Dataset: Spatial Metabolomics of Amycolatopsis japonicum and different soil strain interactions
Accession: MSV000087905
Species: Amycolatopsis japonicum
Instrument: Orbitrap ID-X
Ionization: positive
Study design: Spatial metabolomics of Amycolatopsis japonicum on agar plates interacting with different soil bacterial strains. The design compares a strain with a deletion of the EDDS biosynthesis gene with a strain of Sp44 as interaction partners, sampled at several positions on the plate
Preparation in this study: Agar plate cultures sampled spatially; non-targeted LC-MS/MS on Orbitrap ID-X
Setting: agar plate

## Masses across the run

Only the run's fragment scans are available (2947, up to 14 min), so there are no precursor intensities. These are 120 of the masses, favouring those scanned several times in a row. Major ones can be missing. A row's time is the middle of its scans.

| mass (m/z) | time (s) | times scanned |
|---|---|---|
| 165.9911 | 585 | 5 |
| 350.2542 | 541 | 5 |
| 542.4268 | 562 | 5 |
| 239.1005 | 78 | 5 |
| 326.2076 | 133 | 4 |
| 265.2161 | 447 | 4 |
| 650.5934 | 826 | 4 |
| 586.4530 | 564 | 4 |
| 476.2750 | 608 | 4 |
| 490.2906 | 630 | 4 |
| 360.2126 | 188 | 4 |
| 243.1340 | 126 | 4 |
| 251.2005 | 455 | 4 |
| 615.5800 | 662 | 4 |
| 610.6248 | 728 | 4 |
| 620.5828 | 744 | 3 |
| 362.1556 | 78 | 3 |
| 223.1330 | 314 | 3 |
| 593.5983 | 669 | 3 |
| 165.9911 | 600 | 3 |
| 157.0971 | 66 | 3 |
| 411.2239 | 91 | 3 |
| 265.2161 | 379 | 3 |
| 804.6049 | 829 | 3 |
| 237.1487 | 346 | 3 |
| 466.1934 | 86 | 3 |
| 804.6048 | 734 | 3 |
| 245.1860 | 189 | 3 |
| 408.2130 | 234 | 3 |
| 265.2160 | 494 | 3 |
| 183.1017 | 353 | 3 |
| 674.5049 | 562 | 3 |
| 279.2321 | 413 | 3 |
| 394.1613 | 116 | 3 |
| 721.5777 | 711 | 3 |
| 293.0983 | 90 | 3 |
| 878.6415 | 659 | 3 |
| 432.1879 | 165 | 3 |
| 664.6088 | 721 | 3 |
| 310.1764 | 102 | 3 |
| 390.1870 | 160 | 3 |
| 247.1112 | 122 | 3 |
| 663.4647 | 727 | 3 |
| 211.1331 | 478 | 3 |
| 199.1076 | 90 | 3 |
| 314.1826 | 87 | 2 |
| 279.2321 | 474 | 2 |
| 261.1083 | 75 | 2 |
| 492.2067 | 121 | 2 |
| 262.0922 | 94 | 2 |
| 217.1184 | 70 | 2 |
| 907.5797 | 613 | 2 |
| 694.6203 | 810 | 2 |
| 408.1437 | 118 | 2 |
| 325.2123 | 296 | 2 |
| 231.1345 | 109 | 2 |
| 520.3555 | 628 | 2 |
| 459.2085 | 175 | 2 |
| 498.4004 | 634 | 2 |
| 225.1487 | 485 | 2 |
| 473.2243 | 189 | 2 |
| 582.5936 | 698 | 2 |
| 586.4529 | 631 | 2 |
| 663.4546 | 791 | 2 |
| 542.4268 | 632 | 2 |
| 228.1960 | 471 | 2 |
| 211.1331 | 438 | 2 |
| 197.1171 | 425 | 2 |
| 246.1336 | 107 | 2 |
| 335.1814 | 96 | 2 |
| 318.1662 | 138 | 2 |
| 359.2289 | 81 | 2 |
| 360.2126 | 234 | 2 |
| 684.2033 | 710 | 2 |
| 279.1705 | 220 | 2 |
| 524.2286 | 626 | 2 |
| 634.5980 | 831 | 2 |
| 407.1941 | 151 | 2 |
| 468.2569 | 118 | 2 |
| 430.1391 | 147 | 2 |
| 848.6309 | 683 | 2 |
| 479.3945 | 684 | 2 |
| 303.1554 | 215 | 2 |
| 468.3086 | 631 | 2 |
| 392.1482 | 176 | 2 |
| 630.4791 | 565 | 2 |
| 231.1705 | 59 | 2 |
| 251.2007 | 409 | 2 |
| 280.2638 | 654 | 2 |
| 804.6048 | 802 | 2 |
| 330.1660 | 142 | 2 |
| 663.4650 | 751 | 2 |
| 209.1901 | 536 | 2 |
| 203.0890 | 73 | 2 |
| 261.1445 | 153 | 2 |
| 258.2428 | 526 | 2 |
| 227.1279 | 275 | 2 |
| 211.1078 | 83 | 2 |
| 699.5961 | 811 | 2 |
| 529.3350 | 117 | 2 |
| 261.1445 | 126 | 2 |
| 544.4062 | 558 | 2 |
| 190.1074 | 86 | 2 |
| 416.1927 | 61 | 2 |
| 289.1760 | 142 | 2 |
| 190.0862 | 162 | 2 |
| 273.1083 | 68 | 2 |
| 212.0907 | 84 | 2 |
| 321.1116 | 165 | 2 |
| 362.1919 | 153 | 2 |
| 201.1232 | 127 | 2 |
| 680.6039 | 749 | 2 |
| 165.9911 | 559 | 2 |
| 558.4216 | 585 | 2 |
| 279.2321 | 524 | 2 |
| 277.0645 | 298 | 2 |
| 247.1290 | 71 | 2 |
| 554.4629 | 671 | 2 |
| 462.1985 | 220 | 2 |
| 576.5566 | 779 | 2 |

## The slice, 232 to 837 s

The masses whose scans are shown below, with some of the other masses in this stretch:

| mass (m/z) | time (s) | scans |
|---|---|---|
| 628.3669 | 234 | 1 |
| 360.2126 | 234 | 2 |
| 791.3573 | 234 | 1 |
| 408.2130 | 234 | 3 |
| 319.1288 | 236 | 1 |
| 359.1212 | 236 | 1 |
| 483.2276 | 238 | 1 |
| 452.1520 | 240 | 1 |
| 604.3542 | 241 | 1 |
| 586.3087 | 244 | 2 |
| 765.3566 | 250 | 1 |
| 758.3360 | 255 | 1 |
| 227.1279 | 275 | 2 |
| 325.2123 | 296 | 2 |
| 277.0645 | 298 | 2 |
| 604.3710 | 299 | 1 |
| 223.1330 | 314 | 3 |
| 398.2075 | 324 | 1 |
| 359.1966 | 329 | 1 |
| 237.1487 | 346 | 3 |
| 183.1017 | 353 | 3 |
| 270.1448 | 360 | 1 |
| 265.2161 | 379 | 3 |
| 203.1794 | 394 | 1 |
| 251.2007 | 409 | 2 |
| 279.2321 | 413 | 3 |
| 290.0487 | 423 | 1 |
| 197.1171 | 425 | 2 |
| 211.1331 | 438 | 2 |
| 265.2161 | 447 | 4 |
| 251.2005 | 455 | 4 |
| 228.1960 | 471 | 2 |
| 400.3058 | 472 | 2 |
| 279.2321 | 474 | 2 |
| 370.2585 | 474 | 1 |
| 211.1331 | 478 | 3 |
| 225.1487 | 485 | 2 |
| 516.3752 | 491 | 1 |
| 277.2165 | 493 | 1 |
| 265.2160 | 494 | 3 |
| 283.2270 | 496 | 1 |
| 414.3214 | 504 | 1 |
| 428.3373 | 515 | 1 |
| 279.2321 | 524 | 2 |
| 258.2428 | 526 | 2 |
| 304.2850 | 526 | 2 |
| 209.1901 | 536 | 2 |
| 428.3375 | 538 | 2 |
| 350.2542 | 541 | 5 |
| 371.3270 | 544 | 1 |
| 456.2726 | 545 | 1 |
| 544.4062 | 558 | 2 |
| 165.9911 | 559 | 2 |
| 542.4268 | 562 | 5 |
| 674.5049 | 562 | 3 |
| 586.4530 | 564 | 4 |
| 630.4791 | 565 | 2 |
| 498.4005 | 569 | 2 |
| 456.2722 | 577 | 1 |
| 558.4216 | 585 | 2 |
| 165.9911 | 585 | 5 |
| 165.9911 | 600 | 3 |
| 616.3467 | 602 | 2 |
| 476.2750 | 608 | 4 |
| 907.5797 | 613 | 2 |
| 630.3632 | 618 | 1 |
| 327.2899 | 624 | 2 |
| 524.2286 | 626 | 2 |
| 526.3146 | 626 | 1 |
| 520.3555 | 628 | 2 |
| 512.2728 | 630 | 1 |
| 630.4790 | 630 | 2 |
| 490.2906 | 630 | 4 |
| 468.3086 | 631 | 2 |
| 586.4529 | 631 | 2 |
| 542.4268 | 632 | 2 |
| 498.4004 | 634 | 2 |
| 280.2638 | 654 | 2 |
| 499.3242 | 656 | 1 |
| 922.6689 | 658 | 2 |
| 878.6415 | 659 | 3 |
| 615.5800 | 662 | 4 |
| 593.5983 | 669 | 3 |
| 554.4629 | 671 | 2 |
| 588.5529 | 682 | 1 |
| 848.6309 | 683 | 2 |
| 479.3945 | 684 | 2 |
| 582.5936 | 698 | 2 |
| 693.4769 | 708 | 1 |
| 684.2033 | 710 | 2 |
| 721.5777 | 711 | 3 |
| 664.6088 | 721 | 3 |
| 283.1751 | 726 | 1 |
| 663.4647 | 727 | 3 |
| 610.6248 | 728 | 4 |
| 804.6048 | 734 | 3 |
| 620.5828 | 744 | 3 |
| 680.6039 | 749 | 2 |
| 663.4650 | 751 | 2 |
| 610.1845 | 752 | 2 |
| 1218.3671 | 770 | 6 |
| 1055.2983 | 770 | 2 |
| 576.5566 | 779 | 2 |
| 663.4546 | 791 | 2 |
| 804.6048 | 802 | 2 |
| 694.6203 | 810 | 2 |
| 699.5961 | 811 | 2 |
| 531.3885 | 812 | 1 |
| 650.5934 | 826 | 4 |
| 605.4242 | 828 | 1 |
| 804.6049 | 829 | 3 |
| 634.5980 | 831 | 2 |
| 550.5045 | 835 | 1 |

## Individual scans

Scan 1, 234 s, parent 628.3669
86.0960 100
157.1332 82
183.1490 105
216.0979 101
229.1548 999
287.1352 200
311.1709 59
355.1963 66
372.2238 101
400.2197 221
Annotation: Ion formula probably C28H50N7O9+. This ion alone may not settle the call. (p = 0.71).
Annotated peaks: 86.0960 C5H12N+ | 157.1332 C8H17N2O+ | 183.1490 C10H19N2O+ | 216.0979 C8H14N3O4+ | 229.1548 C11H21N2O3+ | 287.1352 C11H19N4O5+ | 311.1709 C14H23N4O4+ | 372.2238 C16H30N5O5+

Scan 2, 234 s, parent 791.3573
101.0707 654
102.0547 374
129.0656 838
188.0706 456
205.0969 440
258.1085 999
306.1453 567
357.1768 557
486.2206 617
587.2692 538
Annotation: Small ions: 129.0656 C5H9N2O2+, 102.0547 C4H8NO2+, 101.0707 C4H9N2O+.

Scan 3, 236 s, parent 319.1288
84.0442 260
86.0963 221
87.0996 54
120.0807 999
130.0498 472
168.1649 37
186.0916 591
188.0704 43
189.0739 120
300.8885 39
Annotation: The ion is C16H19N2O5+. (p = 0.93).
Annotated peaks: 84.0442 C4H6NO+ | 86.0963 C5H12N+ | 120.0807 C8H10N+ | 130.0498 C5H8NO3+ | 186.0916 C12H12NO+ | 188.0704 C11H10NO2+
Possible structures (probability): CC(=O)NC(CCC(=O)NC(Cc1ccccc1)C(=O)O)C(=O)O as [M+H-H2O]+ (in silico), p=13% | CC(=O)NC(Cc1ccccc1)C(=O)NC(CCC(=O)O)C(=O)O as [M+H-H2O]+, p=7% | CC(=O)NC(Cc1ccccc1)C(=O)N1C(=O)CCC1C(=O)O as [M+H]+ (in silico), p=4% | other, p=76%

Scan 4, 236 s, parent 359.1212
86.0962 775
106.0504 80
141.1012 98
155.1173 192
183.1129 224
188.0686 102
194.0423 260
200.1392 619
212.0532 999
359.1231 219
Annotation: Likely formula C16H20N2O6 ([M+Na]+, ion C16H20N2NaO6+). This ion alone may not settle the call. (p = 0.93).
Annotated peaks: 86.0962 C5H12N+ | 106.0504 C3H8NO3+ | 141.1012 C7H13N2O+ | 155.1173 C8H15N2O+ | 183.1129 C9H15N2O2+ | 188.0686 C9H11NNaO2+ | 194.0423 C7H9NNaO4+ | 212.0532 C7H11NNaO5+ | 359.1231 precursor

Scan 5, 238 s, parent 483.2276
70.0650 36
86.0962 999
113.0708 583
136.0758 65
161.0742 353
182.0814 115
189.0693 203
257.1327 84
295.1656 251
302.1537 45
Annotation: Likely formula C22H34N4O6S ([M+H]+, ion C22H35N4O6S+). (p = 0.99).
Annotated peaks: 86.0962 C5H12N+ | 113.0708 C5H9N2O+ | 136.0758 C8H10NO+ | 161.0742 C6H13N2OS+ | 182.0814 C9H12NO3+ | 257.1327 C20H17+ | 295.1656 C15H23N2O4+
Possible structures for C22H34N4O6S [M+H]+ (probability): CSCCC(NC(=O)CN)C(=O)NC(CC(C)C)C(=O)NC(Cc1ccc(O)cc1)C(=O)O (in silico), p=11% | other, p=89%

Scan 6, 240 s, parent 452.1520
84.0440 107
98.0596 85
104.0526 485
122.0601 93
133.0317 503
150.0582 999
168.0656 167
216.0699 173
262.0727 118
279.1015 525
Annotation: Likely formula C17H29N3O7S2 ([M+H]+, ion C17H30N3O7S2+). (p = 0.99). Likely class: Carboxylic acids and derivatives.
Annotated peaks: 84.0440 C4H6NO+ | 98.0596 C5H8NO+ | 104.0526 C4H10NS+ | 122.0601 C7H8NO+ | 133.0317 C5H9O2S+ | 150.0582 C5H12NO2S+ | 168.0656 C8H10NO3+
Possible structures for C17H29N3O7S2 [M+H]+ (probability): CSCCC(NC(=O)CCC(NC(=O)C(CCSC)NC(C)=O)C(=O)O)C(=O)O (in silico), p=22% | other, p=78%

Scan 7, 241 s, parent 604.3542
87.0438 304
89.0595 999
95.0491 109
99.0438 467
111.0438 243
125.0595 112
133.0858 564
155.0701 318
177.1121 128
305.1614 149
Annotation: Likely formula C26H50O14 ([M+NH4]+, ion C26H54NO14+). (p = 0.95).
Annotated peaks: 87.0438 C4H7O2+ | 89.0595 C4H9O2+ | 95.0491 C6H7O+ | 99.0438 C5H7O2+ | 111.0438 C6H7O2+ | 125.0595 C7H9O2+ | 133.0858 C6H13O3+ | 155.0701 C8H11O3+ | 177.1121 C8H17O4+ | 305.1614 C17H23NO4+•

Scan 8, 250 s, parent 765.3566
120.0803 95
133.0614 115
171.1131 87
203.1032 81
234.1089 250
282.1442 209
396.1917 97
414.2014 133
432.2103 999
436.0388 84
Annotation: Ion formula probably C40H50N6NaO8+. This ion alone may not settle the call. (p = 0.53).
Annotated peaks: 120.0803 C8H10N+ | 171.1131 C8H15N2O2+ | 282.1442 C13H20N3O4+ | 414.2014 C22H28N3O5+ | 432.2103 C20H31N3NaO6+

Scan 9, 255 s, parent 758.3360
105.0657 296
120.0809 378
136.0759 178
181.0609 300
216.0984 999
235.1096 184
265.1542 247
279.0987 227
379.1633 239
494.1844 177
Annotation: Small ions: 136.0759 C8H10NO+, 120.0809 C8H10N+, 105.0657 C3H9N2O2+. Commonly read as 136.0759 (tyrosine immonium), 120.0809 (phenylalanine immonium), though other structures fit.

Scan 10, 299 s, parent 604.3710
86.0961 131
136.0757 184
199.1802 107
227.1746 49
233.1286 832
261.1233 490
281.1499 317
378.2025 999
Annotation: Ion formula probably C31H50N5O7+. The call may need more than this one scan. (p = 0.56).
Annotated peaks: 86.0961 C5H12N+ | 136.0757 C8H10NO+ | 199.1802 C11H23N2O+ | 227.1746 C12H23N2O2+ | 233.1286 C13H17N2O2+ | 261.1233 C14H17N2O3+ | 281.1499 C14H21N2O4+ | 378.2025 C19H28N3O5+

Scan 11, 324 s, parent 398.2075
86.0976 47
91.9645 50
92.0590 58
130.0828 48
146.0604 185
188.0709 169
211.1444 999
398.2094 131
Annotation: Likely formula C22H27N3O4 ([M+H]+, ion C22H28N3O4+). (p = 0.84).
Annotated peaks: 146.0604 C9H8NO+ | 188.0709 C11H10NO2+ | 211.1444 C11H19N2O2+ | 398.2094 precursor

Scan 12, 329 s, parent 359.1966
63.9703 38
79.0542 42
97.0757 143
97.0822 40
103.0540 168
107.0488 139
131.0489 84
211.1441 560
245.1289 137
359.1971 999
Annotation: The ion is C20H27N2O4+. (p = 0.99).
Annotated peaks: 79.0542 C6H7+ | 97.0757 C5H9N2+ | 103.0540 C8H7+ | 107.0488 C7H7O+ | 131.0489 C9H7O+ | 211.1441 C11H19N2O2+ | 245.1289 C14H17N2O2+ | 359.1971 precursor

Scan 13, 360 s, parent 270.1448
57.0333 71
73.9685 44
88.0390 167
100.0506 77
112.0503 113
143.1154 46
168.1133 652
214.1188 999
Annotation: Likely formula C12H19N3O4 ([M+H]+, ion C12H20N3O4+). (p = 0.78).
Annotated peaks: 57.0333 C3H5O+ | 88.0390 C3H6NO2+ | 100.0506 C3H6N3O+ | 112.0503 C4H6N3O+ | 168.1133 C8H14N3O+ | 214.1188 C9H16N3O3+ (C3H4O lost)

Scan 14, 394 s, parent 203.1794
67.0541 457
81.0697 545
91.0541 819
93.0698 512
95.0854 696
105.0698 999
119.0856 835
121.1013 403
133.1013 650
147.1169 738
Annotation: The ion is C15H23+. (p = 1.00).
Annotated peaks: 67.0541 C5H7+ | 81.0697 C6H9+ | 91.0541 C7H7+ | 93.0698 C7H9+ | 95.0854 C7H11+ | 105.0698 C8H9+ (C7H14 lost) | 119.0856 C9H11+ (C6H12 lost) | 121.1013 C9H13+ (C6H10 lost) | 133.1013 C10H13+ (C5H10 lost) | 147.1169 C11H15+ (C4H8 lost)

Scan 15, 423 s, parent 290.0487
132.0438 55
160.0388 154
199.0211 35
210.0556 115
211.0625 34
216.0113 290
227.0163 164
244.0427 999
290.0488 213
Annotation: Likely formula C14H11NO4S ([M+H]+, ion C14H12NO4S+). (p = 0.86).
Annotated peaks: 132.0438 C8H6NO+ | 160.0388 C9H6NO2+ | 210.0556 C13H8NO2+ (CH4O2S lost) | 216.0113 C11H6NO2S+ (C3H6O2 lost) | 227.0163 C13H7O2S+ (CH5NO2 lost) | 244.0427 C13H10NO2S+ (CH2O2 lost) | 290.0488 precursor

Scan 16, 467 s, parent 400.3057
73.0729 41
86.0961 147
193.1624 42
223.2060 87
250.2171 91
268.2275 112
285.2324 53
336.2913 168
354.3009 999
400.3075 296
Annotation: Likely formula C22H41NO5 ([M+H]+, ion C22H42NO5+). (p = 0.95). Likely class: Carboxylic acids and derivatives.
Annotated peaks: 86.0961 C5H12N+ | 223.2060 C15H27O+ | 250.2171 C16H28NO+ | 268.2275 C16H30NO2+ | 354.3009 C21H40NO3+ (CH2O2 lost) | 400.3075 precursor
Possible structures for C22H41NO5 [M+H]+ (probability): CCC(C)C(NC(=O)CCCCCCCCCCCCCCC(=O)O)C(=O)O (in silico), p=17% | other, p=83%

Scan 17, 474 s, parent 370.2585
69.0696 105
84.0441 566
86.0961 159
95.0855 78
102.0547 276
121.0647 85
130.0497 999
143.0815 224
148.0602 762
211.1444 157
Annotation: Likely formula C20H35NO5 ([M+H]+, ion C20H36NO5+). (p = 0.93).
Annotated peaks: 69.0696 C5H9+ | 84.0441 C4H6NO+ | 86.0961 C5H12N+ | 95.0855 C7H11+ | 102.0547 C4H8NO2+ | 121.0647 C8H9O+ | 130.0497 C5H8NO3+ | 148.0602 C5H10NO4+

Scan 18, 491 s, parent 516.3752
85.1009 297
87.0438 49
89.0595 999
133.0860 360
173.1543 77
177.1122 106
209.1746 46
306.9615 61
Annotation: Likely formula C24H50O10 ([M+NH4]+, ion C24H54NO10+). (p = 0.97).
Annotated peaks: 85.1009 C6H13+ | 87.0438 C4H7O2+ | 89.0595 C4H9O2+ | 133.0860 C6H13O3+ | 173.1543 C10H21O2+ | 177.1122 C8H17O4+
Possible structures for C24H50O10 [M+NH4]+ (probability): CCCCCCOCCOCCOCCOCCOCCOCCOCCOCCOCCO, p=47% | CCC(C)CCOCCOCCOCCOCCOCCOCCOCCOCCOCCO (in silico), p=3% | other, p=50%

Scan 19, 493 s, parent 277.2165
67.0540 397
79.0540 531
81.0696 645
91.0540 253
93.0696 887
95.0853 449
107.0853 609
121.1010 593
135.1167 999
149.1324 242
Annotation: FA 18:3;O, C18H30O3, [M+H-H2O]+ (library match).
Annotated peaks: 67.0540 C5H7+ | 79.0540 C6H7+ | 81.0696 C6H9+ | 91.0540 C7H7+ | 93.0696 C7H9+ | 95.0853 C7H11+ | 107.0853 C8H11+ | 121.1010 C9H13+ | 135.1167 C10H15+ | 149.1324 C11H17+

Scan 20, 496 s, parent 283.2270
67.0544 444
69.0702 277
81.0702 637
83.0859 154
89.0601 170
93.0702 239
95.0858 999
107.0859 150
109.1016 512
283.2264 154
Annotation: The ion is C17H31O3+. (p = 0.99).
Annotated peaks: 67.0544 C5H7+ | 69.0702 C5H9+ | 81.0702 C6H9+ | 83.0859 C6H11+ | 93.0702 C7H9+ | 95.0858 C7H11+ | 107.0859 C8H11+ | 109.1016 C8H13+ | 283.2264 precursor

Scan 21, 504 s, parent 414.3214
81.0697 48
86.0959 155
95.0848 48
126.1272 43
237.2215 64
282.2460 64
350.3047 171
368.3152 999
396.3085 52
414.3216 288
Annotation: Likely formula C23H43NO5 ([M+H]+, ion C23H44NO5+). (p = 0.87).
Annotated peaks: 81.0697 C6H9+ | 86.0959 C5H12N+ | 95.0848 C7H11+ | 126.1272 C8H16N+ | 237.2215 C16H29O+ | 350.3047 C22H40NO2+ (CH2O2 + H2O lost) | 368.3152 C22H42NO3+ (CH2O2 lost) | 414.3216 precursor
Possible structures for C23H43NO5 [M+H]+ (probability): CC(C)CC(NC(=O)CCCCCCCCCCCCCCCC(=O)O)C(=O)O (in silico), p=12% | CCC(C)C(NC(=O)CCCCCCCCCCCCCCCC(=O)O)C(=O)O (in silico), p=4% | other, p=84%

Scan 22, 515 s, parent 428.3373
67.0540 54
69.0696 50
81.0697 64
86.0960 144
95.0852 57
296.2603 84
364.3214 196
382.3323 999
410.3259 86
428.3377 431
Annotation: Likely formula C24H45NO5 ([M+H]+, ion C24H46NO5+).

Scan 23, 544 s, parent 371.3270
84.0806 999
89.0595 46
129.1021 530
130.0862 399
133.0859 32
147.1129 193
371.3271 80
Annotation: Level 2: C21H42N2O3 | [M+H]+ | CCCCCCCCCCCCCCC(=O)NC(CCCCN)C(=O)O Branching and double-bond position are not determined by this spectrum.
Annotated peaks: 84.0806 C5H10N+ | 129.1021 C6H13N2O+ | 130.0862 C6H12NO2+ | 147.1129 C6H15N2O2+ | 371.3271 precursor

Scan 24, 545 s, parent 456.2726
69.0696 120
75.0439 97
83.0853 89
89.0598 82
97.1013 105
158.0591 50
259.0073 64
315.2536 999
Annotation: The ion is C20H43NO8P+. (p = 0.99).
Annotated peaks: 69.0696 C5H9+ | 75.0439 C3H7O2+ | 83.0853 C6H11+ | 89.0598 C4H9O2+ | 97.1013 C7H13+ | 158.0591 C10H8NO+ | 315.2536 C18H35O4+

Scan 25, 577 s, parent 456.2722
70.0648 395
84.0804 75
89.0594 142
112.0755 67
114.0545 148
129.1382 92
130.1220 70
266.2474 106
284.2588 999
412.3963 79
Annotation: Ranked ion formulas (unconfirmed): C20H43NO8P+, score 0.57. The first would be C20H42NO8P as [M+H]+. Assuming C20H43NO8P+: peaks explained: 284.2588 C17H34NO2+, 266.2474 C17H32NO+, 130.1220 C7H16NO+, 114.0545 C5H8NO2+, 112.0755 C6H10NO+, 89.0594 C4H9O2+, 84.0804 C5H10N+, 70.0648 C4H8N+.

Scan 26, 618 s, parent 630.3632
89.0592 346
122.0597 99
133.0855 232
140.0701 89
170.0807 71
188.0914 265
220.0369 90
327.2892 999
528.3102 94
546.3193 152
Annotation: Ranked ion formulas (unconfirmed): C35H52NO9+, score 0.50. Small ions: 170.0807 C8H12NO3+, 140.0701 C7H10NO2+, 133.0855 C6H13O3+, 122.0597 C7H8NO+, 89.0592 C4H9O2+. Commonly read as 133.0855 (polyethylene glycol unit), 89.0592 (polyethylene glycol unit), though other structures fit.

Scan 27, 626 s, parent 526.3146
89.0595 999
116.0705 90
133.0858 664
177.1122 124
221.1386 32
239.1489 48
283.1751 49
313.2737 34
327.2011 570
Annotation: Ranked ion formulas (unconfirmed): C24H49NO9P+, score 0.85. The first would be C24H48NO9P as [M+H]+. Assuming C24H49NO9P+: assigned product ions: 239.1489 C10H23O6+, 177.1122 C8H17O4+, 133.0858 C6H13O3+, 116.0705 C5H10NO2+, 89.0595 C4H9O2+.

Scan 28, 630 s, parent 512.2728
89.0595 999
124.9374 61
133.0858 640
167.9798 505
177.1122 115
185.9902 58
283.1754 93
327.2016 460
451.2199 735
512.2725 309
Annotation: Small ions: 133.0858 C6H13O3+, 89.0595 C4H9O2+. Commonly read as 133.0858 (polyethylene glycol unit), 89.0595 (polyethylene glycol unit), though other structures fit.

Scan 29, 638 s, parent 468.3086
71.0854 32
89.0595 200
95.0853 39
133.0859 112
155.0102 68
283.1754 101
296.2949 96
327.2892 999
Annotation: Level 3: LPE 17:0 | C22H46NO7P | [M+H]+.
Annotated peaks: 89.0595 C4H9O2+ | 133.0859 C6H13O3+ | 155.0102 C3H8O5P+ | 296.2949 C19H38NO+ | 327.2892 C20H39O3+

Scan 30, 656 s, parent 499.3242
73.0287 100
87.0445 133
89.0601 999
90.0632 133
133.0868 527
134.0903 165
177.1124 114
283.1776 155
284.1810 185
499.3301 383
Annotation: Small ions: 89.0601 C4H9O2+, 87.0445 C4H7O2+, 73.0287 C3H5O2+. Commonly read as 89.0601 (polyethylene glycol unit), though other structures fit.

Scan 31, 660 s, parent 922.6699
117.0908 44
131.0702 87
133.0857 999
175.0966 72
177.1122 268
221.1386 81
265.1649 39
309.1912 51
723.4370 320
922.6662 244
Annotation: Ion formula probably C45H96NO17+. (p = 0.61).
Annotated peaks: 117.0908 C6H13O2+ | 131.0702 C6H11O3+ | 133.0857 C6H13O3+ | 175.0966 C8H15O4+ | 177.1122 C8H17O4+ | 221.1386 C10H21O5+ | 309.1912 C14H29O7+ | 723.4370 C32H67O17+ | 922.6662 precursor
Possible structures for C45H92O17 [M+NH4]+ (probability): CCCCCCCCCCCCCOCCOCCOCCOCCOCCOCCOCCOCCOCCOCCOCCOCCOCCOCCOCCOCCO, p=32% | other, p=68%

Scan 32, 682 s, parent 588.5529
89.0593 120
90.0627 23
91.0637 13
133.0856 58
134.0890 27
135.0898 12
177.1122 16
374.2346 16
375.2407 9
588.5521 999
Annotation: Small ions: 133.0856 C6H13O3+, 89.0593 C4H9O2+. Commonly read as 133.0856 (polyethylene glycol unit), 89.0593 (polyethylene glycol unit), though other structures fit.

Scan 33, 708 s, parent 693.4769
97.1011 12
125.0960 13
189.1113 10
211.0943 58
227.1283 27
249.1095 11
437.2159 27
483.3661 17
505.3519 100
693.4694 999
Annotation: Small ions: 125.0960 C8H13O+, 97.1011 C7H13+.

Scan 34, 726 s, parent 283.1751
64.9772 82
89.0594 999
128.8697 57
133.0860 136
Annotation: The ion is C12H27O7+. May be an in-source fragment. (p = 1.00).
Annotated peaks: 89.0594 C4H9O2+ | 133.0860 C6H13O3+

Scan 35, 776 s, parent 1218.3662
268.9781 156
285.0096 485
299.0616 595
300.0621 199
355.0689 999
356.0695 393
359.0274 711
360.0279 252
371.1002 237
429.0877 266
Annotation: Reads as siloxane background ion. (p = 0.95)

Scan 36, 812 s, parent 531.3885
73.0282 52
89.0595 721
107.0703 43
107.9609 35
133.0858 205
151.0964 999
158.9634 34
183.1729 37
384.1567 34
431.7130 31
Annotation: Likely formula C27H56O8 ([M+Na]+, ion C27H56NaO8+). This ion alone may not settle the call. (p = 0.86).
Annotated peaks: 73.0282 C3H5O2+ | 107.0703 C4H11O3+ | 151.0964 C6H15O4+

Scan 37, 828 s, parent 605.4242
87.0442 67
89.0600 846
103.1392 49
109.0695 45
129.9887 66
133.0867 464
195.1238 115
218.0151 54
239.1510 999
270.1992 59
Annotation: The ion is C30H62NaO10+. (p = 0.98). Likely class: Organooxygen compounds. This ion alone may not settle the call.
Annotated peaks: 87.0442 C4H7O2+ | 89.0600 C4H9O2+ | 133.0867 C6H13O3+

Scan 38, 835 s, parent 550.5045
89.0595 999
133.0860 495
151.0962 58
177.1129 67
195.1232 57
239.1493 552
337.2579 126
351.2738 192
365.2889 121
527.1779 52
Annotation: Likely formula C31H64O6 ([M+NH4]+, ion C31H68NO6+). (p = 0.79). Likely class: Organooxygen compounds.
Annotated peaks: 151.0962 C6H15O4+ | 195.1232 C8H19O5+ | 239.1493 C10H23O6+ | 337.2579 C17H37O6+ | 351.2738 C18H39O6+ | 365.2889 C19H41O6+
Possible structures for C31H64O6 [M+NH4]+ (probability): CCCCCCCCCCCCCOCCOCCOCCOCCOCCOCCCCCCCC, p=24% | CCCCCCCCCCCCCCCCCCCCCOCCOCCOCCOCCOCCO (in silico), p=6% | other, p=70%

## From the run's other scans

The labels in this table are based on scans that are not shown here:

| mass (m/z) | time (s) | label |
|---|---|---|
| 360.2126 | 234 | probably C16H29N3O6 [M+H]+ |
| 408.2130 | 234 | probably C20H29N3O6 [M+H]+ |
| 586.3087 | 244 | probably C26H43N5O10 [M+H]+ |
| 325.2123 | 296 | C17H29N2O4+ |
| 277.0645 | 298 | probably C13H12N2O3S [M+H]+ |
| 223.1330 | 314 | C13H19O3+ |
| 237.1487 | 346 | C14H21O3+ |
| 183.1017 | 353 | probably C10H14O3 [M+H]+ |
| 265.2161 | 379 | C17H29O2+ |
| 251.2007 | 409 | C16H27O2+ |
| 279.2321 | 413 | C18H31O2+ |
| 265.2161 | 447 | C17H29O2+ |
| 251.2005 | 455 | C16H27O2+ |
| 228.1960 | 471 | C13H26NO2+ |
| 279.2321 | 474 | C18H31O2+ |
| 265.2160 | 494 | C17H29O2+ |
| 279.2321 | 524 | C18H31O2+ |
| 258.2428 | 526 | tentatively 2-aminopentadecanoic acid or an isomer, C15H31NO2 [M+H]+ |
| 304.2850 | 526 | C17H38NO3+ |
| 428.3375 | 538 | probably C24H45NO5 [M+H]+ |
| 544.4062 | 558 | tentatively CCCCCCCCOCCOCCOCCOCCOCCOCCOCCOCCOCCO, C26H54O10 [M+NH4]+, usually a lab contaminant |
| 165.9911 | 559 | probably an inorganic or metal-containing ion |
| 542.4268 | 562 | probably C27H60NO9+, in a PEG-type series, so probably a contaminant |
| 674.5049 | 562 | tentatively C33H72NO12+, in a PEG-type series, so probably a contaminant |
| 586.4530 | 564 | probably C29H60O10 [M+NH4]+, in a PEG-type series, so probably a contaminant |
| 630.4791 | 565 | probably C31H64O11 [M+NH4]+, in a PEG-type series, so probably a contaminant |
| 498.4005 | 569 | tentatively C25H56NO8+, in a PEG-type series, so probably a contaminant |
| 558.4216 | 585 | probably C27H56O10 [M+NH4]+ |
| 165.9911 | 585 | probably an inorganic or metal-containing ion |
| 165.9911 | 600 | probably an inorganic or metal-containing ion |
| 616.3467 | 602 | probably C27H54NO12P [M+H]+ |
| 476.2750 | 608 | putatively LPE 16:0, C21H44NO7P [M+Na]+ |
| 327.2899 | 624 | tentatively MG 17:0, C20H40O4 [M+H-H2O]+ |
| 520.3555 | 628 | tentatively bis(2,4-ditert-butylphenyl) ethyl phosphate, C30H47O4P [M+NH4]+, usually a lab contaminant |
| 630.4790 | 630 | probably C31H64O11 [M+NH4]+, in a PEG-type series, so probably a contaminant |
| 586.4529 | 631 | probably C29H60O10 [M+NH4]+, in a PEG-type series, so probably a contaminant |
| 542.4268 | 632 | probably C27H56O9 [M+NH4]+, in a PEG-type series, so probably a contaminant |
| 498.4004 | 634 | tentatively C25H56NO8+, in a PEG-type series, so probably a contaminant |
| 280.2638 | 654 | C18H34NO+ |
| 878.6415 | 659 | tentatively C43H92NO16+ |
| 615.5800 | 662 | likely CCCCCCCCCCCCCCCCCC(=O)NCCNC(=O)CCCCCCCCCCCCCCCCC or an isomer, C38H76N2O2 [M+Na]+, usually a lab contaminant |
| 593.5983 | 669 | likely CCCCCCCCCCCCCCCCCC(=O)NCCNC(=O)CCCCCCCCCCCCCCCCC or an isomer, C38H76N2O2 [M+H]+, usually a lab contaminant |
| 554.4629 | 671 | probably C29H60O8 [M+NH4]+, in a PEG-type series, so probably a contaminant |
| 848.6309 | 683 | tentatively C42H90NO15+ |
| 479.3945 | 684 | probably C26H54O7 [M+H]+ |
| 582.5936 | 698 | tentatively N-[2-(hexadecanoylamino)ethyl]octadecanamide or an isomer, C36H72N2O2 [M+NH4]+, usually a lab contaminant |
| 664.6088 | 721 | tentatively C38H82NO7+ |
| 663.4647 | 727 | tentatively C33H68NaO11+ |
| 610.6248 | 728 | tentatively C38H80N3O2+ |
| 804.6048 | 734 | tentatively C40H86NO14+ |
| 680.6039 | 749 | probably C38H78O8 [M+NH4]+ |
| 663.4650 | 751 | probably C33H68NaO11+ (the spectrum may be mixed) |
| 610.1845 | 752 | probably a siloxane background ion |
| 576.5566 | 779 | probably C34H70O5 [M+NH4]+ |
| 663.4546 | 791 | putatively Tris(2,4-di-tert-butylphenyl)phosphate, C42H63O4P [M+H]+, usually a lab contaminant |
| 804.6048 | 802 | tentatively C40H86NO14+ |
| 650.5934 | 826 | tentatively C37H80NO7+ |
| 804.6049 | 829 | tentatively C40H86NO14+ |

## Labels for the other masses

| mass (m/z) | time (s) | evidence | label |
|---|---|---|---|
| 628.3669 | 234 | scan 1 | tentatively C28H50N7O9+ |
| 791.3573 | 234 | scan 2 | not assigned |
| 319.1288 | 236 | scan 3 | C16H19N2O5+ |
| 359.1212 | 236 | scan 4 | probably C16H20N2O6 [M+Na]+ |
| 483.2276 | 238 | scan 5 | probably C22H34N4O6S [M+H]+ |
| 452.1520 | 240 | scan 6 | probably C17H29N3O7S2 [M+H]+ |
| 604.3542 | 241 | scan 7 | probably C26H50O14 [M+NH4]+, in a PEG-type series, so probably a contaminant |
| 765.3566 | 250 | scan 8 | tentatively C40H50N6NaO8+ |
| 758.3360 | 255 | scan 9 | not assigned |
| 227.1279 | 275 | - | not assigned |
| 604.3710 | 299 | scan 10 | tentatively C31H50N5O7+ |
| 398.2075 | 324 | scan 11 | probably C22H27N3O4 [M+H]+ |
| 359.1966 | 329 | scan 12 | C20H27N2O4+ |
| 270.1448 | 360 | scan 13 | probably C12H19N3O4 [M+H]+ |
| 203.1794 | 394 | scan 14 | C15H23+ |
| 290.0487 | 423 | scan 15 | probably C14H11NO4S [M+H]+ |
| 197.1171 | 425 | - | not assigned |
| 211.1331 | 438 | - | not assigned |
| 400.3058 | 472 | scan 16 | probably C22H41NO5 [M+H]+ |
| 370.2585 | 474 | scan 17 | probably C20H35NO5 [M+H]+ |
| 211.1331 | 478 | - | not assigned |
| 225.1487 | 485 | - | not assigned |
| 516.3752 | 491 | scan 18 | probably C24H50O10 [M+NH4]+ |
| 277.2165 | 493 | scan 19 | putatively FA 18:3;O, C18H30O3 [M+H-H2O]+ |
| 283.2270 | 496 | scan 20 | C17H31O3+ |
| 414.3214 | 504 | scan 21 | probably C23H43NO5 [M+H]+ |
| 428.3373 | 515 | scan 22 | probably C24H45NO5 [M+H]+ |
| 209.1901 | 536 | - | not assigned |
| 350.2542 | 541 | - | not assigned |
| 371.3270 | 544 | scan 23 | putatively CCCCCCCCCCCCCCC(=O)NC(CCCCN)C(=O)O or an isomer, C21H42N2O3 [M+H]+ |
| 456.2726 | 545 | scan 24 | C20H43NO8P+ |
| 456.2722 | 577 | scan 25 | not assigned |
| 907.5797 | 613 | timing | probably [2M+H]+ of the molecule that gives 476.2750 (putatively LPE 16:0) |
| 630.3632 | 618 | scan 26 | not assigned |
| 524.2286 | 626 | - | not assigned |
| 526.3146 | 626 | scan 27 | not assigned |
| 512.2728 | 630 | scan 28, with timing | probably [M+2Na-H]+ of the molecule that gives 468.3086 (LPE 17:0) |
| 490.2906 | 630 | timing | probably [M+Na]+ of the molecule that gives 468.3086 (LPE 17:0) |
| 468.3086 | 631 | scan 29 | LPE 17:0, C22H46NO7P [M+H]+ |
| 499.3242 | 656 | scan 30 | not assigned |
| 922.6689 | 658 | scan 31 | tentatively C45H96NO17+ |
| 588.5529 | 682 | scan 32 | not assigned |
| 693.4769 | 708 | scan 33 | not assigned |
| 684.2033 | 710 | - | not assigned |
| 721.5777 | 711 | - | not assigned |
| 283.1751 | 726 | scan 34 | C12H27O7+ |
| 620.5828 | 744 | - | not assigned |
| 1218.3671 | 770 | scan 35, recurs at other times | probably a siloxane background ion (perhaps background, or a peak's tail) |
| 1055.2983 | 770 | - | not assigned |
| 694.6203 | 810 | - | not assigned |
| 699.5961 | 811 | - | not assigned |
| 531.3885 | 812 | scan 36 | probably C27H56O8 [M+Na]+ |
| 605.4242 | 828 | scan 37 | probably C30H62NaO10+ |
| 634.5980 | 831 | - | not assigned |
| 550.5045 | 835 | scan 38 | probably C31H64O6 [M+NH4]+ |

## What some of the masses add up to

- At 608 s, 2 masses probably come from one molecule, putatively LPE 16:0 (C21H44NO7P): 476.2750 [M+Na]+ and 907.5797 [2M+H]+.
- At 631 s, 3 masses probably come from one molecule, LPE 17:0 (C22H46NO7P): 468.3086 [M+H]+, 490.2906 [M+Na]+ and 512.2728 [M+2Na-H]+.